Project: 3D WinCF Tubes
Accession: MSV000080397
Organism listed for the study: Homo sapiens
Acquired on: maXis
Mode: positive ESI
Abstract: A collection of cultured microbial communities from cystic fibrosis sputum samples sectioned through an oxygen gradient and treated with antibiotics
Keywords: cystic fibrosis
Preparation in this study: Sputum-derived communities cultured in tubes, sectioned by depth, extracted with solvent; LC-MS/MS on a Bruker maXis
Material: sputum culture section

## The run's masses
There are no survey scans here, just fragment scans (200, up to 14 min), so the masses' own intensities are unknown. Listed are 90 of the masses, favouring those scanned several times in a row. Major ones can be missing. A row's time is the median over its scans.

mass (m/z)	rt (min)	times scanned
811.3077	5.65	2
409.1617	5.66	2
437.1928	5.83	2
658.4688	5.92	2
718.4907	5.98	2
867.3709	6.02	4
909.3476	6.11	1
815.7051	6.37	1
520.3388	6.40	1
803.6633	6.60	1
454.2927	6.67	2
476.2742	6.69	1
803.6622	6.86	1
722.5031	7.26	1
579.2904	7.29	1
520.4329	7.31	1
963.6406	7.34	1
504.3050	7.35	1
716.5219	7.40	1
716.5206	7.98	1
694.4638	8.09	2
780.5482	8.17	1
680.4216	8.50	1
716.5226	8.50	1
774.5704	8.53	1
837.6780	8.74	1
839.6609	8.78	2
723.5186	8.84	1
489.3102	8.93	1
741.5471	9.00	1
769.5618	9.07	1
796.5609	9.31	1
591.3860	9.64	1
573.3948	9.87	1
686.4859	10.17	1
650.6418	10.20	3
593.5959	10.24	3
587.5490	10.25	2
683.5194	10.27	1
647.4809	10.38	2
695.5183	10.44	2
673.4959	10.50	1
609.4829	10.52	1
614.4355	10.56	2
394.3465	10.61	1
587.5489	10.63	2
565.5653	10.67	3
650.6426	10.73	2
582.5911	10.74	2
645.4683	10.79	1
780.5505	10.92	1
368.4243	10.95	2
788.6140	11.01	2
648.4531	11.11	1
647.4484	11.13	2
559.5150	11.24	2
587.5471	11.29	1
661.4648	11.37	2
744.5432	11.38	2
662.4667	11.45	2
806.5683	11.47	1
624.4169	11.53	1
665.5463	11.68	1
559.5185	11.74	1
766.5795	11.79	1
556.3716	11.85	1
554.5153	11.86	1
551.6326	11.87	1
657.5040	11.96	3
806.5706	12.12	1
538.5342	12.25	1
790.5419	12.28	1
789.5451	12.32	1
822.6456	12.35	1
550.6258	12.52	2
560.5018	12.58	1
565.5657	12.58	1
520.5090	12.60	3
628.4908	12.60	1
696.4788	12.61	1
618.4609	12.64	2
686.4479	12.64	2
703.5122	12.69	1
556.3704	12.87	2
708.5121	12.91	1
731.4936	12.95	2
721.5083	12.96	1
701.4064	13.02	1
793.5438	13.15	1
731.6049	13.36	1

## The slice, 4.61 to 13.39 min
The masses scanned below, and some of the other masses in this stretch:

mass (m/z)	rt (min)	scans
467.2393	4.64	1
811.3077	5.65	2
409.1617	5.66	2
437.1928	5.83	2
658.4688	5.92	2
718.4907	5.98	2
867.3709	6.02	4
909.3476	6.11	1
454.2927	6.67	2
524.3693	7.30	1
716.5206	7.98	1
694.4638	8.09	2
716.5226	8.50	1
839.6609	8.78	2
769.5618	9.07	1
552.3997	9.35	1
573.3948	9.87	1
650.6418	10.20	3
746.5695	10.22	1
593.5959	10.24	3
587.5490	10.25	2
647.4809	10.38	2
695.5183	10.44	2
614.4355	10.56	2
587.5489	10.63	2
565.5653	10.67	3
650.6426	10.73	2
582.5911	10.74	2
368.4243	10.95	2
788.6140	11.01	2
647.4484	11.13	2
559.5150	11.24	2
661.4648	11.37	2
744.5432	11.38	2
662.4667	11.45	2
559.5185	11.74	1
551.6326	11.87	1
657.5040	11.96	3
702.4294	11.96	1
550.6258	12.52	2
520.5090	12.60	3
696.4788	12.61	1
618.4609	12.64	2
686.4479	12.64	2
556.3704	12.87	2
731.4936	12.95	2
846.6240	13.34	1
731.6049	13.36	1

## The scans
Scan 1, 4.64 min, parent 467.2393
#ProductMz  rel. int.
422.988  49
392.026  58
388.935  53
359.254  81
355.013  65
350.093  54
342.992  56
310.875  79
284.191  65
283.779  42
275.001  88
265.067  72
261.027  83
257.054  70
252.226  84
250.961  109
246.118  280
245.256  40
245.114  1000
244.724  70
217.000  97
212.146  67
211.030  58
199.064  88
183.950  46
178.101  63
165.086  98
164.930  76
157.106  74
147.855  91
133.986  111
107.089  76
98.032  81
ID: Ion formula probably C26H36NaO6+.
Peaks:
- 245.114 C13H18NaO3+
- 265.067 C11H14NaO6+

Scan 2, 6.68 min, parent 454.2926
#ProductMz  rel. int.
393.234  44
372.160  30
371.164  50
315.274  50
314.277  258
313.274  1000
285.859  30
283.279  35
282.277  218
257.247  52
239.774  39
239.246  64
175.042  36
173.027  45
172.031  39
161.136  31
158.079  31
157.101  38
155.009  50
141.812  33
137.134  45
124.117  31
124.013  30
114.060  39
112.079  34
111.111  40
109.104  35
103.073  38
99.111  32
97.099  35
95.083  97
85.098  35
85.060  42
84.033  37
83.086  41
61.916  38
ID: Fragments are those of a lysophosphatidylethanolamine. Mass fits LPE 16:0, C21H44NO7P, as [M+H]+.
Peaks:
- 83.086 C6H11+
- 155.009 C3H8O5P+
- 257.247 C16H33O2+
- 282.277 C18H36NO+
- 313.274 C19H37O3+

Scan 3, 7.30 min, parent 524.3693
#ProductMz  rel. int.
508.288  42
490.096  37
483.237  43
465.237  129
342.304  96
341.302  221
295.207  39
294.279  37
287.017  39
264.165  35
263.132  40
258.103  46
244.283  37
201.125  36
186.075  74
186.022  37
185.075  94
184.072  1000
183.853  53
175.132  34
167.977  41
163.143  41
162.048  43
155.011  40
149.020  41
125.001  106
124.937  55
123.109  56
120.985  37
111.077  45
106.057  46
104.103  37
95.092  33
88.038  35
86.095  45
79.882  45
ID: Composition C26H55NO7P+; not identified further.
Peaks:
- 86.095 C5H12N+
- 125.001 C2H6O4P+
- 155.011 C3H8O5P+
- 186.075 C8H12NO4+
- 341.302 C21H41O3+

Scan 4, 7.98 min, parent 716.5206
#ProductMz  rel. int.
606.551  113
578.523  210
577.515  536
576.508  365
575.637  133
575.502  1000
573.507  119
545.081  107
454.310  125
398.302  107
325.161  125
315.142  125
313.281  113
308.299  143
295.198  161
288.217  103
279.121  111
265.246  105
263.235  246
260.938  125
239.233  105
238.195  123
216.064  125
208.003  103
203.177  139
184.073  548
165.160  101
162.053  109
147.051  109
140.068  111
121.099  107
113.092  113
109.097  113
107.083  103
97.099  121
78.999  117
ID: Composition C39H75NO8P+; not identified further.
Peaks:
- 162.053 C9H8NO2+
- 203.177 C15H23+
- 263.235 C18H31O+
- 279.121 C15H19O5+
- 288.217 C15H30NO4+
- 398.302 C19H45NO5P+
- 454.310 C25H45NO4P+
- 575.502 C37H67O4+
- 577.515 C37H69O4+

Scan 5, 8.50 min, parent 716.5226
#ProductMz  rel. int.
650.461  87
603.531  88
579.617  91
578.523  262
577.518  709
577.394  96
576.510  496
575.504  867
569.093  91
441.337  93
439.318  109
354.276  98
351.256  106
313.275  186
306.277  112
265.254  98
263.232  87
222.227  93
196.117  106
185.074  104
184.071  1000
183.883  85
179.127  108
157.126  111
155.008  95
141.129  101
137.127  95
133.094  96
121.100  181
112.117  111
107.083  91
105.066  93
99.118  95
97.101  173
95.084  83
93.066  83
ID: Composition C39H75NO8P+; not identified further. Class: Glycerophospholipids.
Peaks:
- 95.084 C7H11+
- 97.101 C7H13+
- 99.118 C7H15+
- 121.100 C9H13+
- 179.127 C8H19O4+
- 196.117 C7H18NO5+
- 265.254 C18H33O+
- 306.277 C20H36NO+
- 313.275 C19H37O3+
- 439.318 C22H48O6P+
- 575.504 C37H67O4+
- 576.510 C33H71NO4P+
- 577.518 C37H69O4+

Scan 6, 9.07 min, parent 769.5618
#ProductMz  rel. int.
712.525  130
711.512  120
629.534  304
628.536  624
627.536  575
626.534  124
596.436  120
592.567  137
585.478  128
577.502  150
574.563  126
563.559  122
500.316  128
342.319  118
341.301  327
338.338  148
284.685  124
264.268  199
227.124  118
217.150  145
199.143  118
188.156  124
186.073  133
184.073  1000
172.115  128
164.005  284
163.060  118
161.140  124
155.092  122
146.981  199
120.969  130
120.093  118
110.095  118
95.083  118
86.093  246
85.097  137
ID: Ion formula probably C43H79NO8P+. The selected precursor is its M+1 isotope peak.

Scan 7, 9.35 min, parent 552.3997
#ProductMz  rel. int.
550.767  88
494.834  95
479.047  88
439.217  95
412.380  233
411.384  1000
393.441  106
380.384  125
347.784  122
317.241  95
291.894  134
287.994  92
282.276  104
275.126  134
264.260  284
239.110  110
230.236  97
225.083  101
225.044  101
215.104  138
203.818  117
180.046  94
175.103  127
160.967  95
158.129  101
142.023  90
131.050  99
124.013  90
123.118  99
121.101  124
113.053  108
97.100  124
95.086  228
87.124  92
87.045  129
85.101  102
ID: Level 3: LPE 23:0 | C28H58NO7P | [M+H]+.
Peaks:
- 85.101 C6H13+
- 87.045 C4H7O2+
- 95.086 C7H11+
- 97.100 C7H13+
- 121.101 C9H13+
- 123.118 C9H15+
- 131.050 C9H7O+
- 215.104 C7H20O5P+
- 282.276 C18H36NO+
- 380.384 C25H50NO+
- 411.384 C26H51O3+
- 412.380 C25H50NO3+

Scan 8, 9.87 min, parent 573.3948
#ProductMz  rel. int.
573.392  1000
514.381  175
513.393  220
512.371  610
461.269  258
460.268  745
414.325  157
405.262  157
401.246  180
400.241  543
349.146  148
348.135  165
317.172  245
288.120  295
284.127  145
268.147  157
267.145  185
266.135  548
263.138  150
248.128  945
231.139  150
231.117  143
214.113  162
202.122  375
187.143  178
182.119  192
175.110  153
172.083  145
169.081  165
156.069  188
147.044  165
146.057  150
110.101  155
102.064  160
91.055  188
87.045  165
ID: Fragments with one fitting formula: 91.055 C7H7+, 87.045 C4H7O2+.

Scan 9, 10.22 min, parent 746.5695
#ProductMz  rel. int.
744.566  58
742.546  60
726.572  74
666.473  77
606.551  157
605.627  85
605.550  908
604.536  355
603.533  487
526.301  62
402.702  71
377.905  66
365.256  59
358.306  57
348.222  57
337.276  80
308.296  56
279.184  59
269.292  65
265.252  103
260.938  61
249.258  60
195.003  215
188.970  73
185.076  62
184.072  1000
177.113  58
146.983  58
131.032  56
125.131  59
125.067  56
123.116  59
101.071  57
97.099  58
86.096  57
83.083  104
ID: Composition C41H81NO8P+; not identified further.
Peaks:
- 86.096 C5H12N+
- 123.116 C9H15+
- 125.131 C9H17+
- 146.983 C4H4O4P+
- 195.003 C5H8O6P+
- 249.258 C18H33+
- 265.252 C18H33O+
- 308.296 C20H38NO+
- 603.533 C39H71O4+
- 604.536 C35H75NO4P+
- 605.550 C39H73O4+

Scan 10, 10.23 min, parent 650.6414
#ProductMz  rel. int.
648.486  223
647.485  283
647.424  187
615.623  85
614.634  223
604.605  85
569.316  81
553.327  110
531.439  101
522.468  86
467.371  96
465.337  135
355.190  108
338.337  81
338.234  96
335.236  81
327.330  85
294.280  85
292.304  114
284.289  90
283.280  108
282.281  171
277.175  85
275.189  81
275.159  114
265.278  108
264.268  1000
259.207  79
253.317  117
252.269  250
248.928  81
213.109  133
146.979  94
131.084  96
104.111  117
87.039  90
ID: ceramide; Cer 18:1;O2/24:0; C42H83NO3; [M+H]+.
Peaks:
- 131.084 C10H11+
- 252.269 C17H34N+
- 259.207 C18H27O+
- 264.268 C18H34N+
- 294.280 C19H36NO+
- 604.605 C40H78NO2+

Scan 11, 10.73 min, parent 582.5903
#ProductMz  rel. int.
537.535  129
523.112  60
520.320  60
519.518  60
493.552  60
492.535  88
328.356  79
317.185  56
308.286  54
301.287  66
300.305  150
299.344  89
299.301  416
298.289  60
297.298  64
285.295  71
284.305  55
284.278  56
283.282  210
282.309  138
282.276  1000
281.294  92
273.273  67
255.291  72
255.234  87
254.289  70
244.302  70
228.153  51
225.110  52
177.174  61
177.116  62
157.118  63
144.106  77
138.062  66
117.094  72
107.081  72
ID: Composition C36H76N3O2+; not identified further. This ion alone may not settle the call.
Peaks:
- 107.081 C3H11N2O2+
- 281.294 C18H37N2+
- 282.276 C18H36NO+
- 284.305 C17H38N3+
- 301.287 C22H37+
- 328.356 C21H46NO+
- 537.535 C34H69N2O2+

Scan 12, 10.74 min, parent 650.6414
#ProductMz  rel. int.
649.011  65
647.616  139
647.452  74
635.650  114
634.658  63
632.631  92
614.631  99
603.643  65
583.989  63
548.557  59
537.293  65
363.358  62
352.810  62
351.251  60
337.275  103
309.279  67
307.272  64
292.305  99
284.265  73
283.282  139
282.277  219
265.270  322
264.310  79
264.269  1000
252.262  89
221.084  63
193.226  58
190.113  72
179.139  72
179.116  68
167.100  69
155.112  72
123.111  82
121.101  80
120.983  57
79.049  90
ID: Fragments are those of a ceramide. Mass fits Cer 18:1;O2/24:0, C42H83NO3, as [M+H]+.
Peaks:
- 121.101 C9H13+
- 264.269 C18H34N+
- 282.277 C18H36NO+
- 309.279 C20H37O2+
- 363.358 C25H47O+
- 632.631 C42H82NO2+

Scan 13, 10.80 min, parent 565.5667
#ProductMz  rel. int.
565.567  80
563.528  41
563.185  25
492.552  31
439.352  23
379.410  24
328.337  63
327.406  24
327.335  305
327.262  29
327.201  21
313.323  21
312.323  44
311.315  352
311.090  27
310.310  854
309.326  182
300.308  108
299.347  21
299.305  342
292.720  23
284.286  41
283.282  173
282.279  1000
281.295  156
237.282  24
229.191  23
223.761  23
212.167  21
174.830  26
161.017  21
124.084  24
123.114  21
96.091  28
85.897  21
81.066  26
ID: Likely N-[2-(hexadecanoylamino)ethyl]octadecanamide, CCCCCCCCCCCCCCCCCC(=O)NCCNC(=O)CCCCCCCCCCCCCCC or a close isomer (C36H72N2O2, [M+H]+).
Peaks:
- 281.295 C18H37N2+
- 282.279 C18H36NO+
- 299.305 C18H39N2O+
- 309.326 C20H41N2+
- 310.310 C20H40NO+
- 312.323 C20H42NO+
- 327.335 C20H43N2O+
- 565.567 C36H73N2O2+ precursor

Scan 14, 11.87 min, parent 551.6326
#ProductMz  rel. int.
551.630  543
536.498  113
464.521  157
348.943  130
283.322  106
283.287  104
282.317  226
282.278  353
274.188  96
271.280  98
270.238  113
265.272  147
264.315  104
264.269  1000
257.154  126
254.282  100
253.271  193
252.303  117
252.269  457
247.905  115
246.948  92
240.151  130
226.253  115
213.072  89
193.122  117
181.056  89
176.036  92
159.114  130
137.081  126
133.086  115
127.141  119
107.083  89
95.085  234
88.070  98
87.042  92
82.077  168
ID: Ion formula probably C38H80N+. The selected precursor is its M+1 isotope peak.

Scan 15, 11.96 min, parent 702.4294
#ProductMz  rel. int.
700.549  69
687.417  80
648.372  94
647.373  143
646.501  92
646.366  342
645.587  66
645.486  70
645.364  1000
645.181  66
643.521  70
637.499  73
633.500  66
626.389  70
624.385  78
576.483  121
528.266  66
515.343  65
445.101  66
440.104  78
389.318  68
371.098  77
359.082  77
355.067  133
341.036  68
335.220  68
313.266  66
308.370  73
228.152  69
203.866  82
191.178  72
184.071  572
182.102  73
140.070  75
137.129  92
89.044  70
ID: Ranked ion formulas (unconfirmed): C34H66NNaO10P+, score 0.24.

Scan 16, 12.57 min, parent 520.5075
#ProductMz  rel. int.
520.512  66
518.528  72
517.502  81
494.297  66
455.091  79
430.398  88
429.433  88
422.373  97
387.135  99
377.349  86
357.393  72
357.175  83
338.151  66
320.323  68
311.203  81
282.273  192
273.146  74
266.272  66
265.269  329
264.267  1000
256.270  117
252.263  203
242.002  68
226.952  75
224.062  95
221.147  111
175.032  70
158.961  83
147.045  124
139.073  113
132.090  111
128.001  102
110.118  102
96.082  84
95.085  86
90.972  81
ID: ceramide; Cer 18:1;O2/16:0; C34H67NO3; [M+H-H2O]+.
Peaks:
- 95.085 C7H11+
- 96.082 C6H10N+
- 264.267 C18H34N+
- 520.512 C34H66NO2+ precursor

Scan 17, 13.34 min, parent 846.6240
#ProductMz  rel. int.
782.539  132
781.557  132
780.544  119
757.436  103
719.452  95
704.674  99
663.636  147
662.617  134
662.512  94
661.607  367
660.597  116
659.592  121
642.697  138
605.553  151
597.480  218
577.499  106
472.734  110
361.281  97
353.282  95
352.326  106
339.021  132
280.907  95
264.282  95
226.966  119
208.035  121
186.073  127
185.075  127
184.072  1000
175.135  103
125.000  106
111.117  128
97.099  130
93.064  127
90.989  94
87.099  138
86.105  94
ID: PS 40:1, C46H88NO10P, [M+H]+; phosphatidylserine by its class-specific fragments. Sum composition; the individual chains are not resolved.
Peaks:
- 111.117 C8H15+
- 208.035 C6H11NO5P+
- 577.499 C33H69O7+
- 597.480 C32H70O7P+
- 605.553 C39H73O4+
- 662.512 C36H73NO7P+
- 662.617 C39H85NO4P+

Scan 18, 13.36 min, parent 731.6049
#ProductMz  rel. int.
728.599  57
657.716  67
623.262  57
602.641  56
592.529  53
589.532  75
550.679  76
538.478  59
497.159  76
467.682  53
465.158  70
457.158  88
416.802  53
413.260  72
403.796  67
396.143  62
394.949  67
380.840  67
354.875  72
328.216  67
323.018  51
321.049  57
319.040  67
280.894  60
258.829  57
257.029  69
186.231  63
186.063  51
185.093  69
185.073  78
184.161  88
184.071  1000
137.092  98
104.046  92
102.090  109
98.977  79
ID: sphingomyelin; SM 36:1;O2; C41H83N2O6P; [M+H]+.
Peaks:
- 102.090 C5H12NO+
- 137.092 C4H13N2O3+
- 589.532 C35H74O4P+

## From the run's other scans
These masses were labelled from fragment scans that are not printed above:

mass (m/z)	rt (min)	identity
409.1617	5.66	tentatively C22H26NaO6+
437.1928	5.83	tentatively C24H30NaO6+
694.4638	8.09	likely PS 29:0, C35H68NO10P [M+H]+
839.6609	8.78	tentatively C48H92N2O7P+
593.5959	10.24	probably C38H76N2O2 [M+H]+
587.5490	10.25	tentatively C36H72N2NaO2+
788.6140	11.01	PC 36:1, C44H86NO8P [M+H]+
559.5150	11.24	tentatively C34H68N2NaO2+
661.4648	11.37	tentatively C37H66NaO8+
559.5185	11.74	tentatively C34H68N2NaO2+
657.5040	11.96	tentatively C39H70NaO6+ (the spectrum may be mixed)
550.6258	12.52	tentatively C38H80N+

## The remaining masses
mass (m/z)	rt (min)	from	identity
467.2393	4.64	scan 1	tentatively C26H36NaO6+
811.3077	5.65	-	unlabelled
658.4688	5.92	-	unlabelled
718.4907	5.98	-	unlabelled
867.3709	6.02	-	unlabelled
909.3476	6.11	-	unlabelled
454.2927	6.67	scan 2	LPE 16:0, C21H44NO7P [M+H]+
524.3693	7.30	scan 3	C26H55NO7P+
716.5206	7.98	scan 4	C39H75NO8P+
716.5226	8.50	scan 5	C39H75NO8P+
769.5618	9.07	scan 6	perhaps an isotope peak of C43H79NO8P+
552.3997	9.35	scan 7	LPE 23:0, C28H58NO7P [M+H]+
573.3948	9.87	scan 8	unlabelled
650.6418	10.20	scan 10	Cer 18:1;O2/24:0, C42H83NO3 [M+H]+
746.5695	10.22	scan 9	C41H81NO8P+
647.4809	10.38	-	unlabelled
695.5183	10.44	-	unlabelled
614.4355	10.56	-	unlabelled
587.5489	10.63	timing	probably [M+Na]+ of the molecule that gives 565.5653 (likely N-[2-(hexadecanoylamino)ethyl]octadecanamide or an isomer), usually a lab contaminant
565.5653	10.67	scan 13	likely N-[2-(hexadecanoylamino)ethyl]octadecanamide or an isomer, C36H72N2O2 [M+H]+, usually a lab contaminant
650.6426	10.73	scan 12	Cer 18:1;O2/24:0, C42H83NO3 [M+H]+
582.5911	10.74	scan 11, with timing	probably [M+NH4]+ of the molecule that gives 565.5653 (likely N-[2-(hexadecanoylamino)ethyl]octadecanamide or an isomer), usually a lab contaminant
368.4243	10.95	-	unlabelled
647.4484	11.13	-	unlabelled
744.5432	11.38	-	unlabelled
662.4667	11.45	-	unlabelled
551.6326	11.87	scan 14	perhaps an isotope peak of C38H80N+
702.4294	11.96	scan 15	unlabelled
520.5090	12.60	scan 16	Cer 18:1;O2/16:0, C34H67NO3 [M+H-H2O]+
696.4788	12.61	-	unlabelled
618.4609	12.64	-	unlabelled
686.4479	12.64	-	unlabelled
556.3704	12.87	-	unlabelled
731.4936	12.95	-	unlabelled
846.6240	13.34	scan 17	PS 40:1, C46H88NO10P [M+H]+
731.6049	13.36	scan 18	SM 36:1;O2, C41H83N2O6P [M+H]+

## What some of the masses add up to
- At 10.67 min, 3 masses probably come from one molecule, likely N-[2-(hexadecanoylamino)ethyl]octadecanamide or an isomer (C36H72N2O2), usually a lab contaminant: 565.5653 [M+H]+, 587.5489 [M+Na]+ and 582.5911 [M+NH4]+.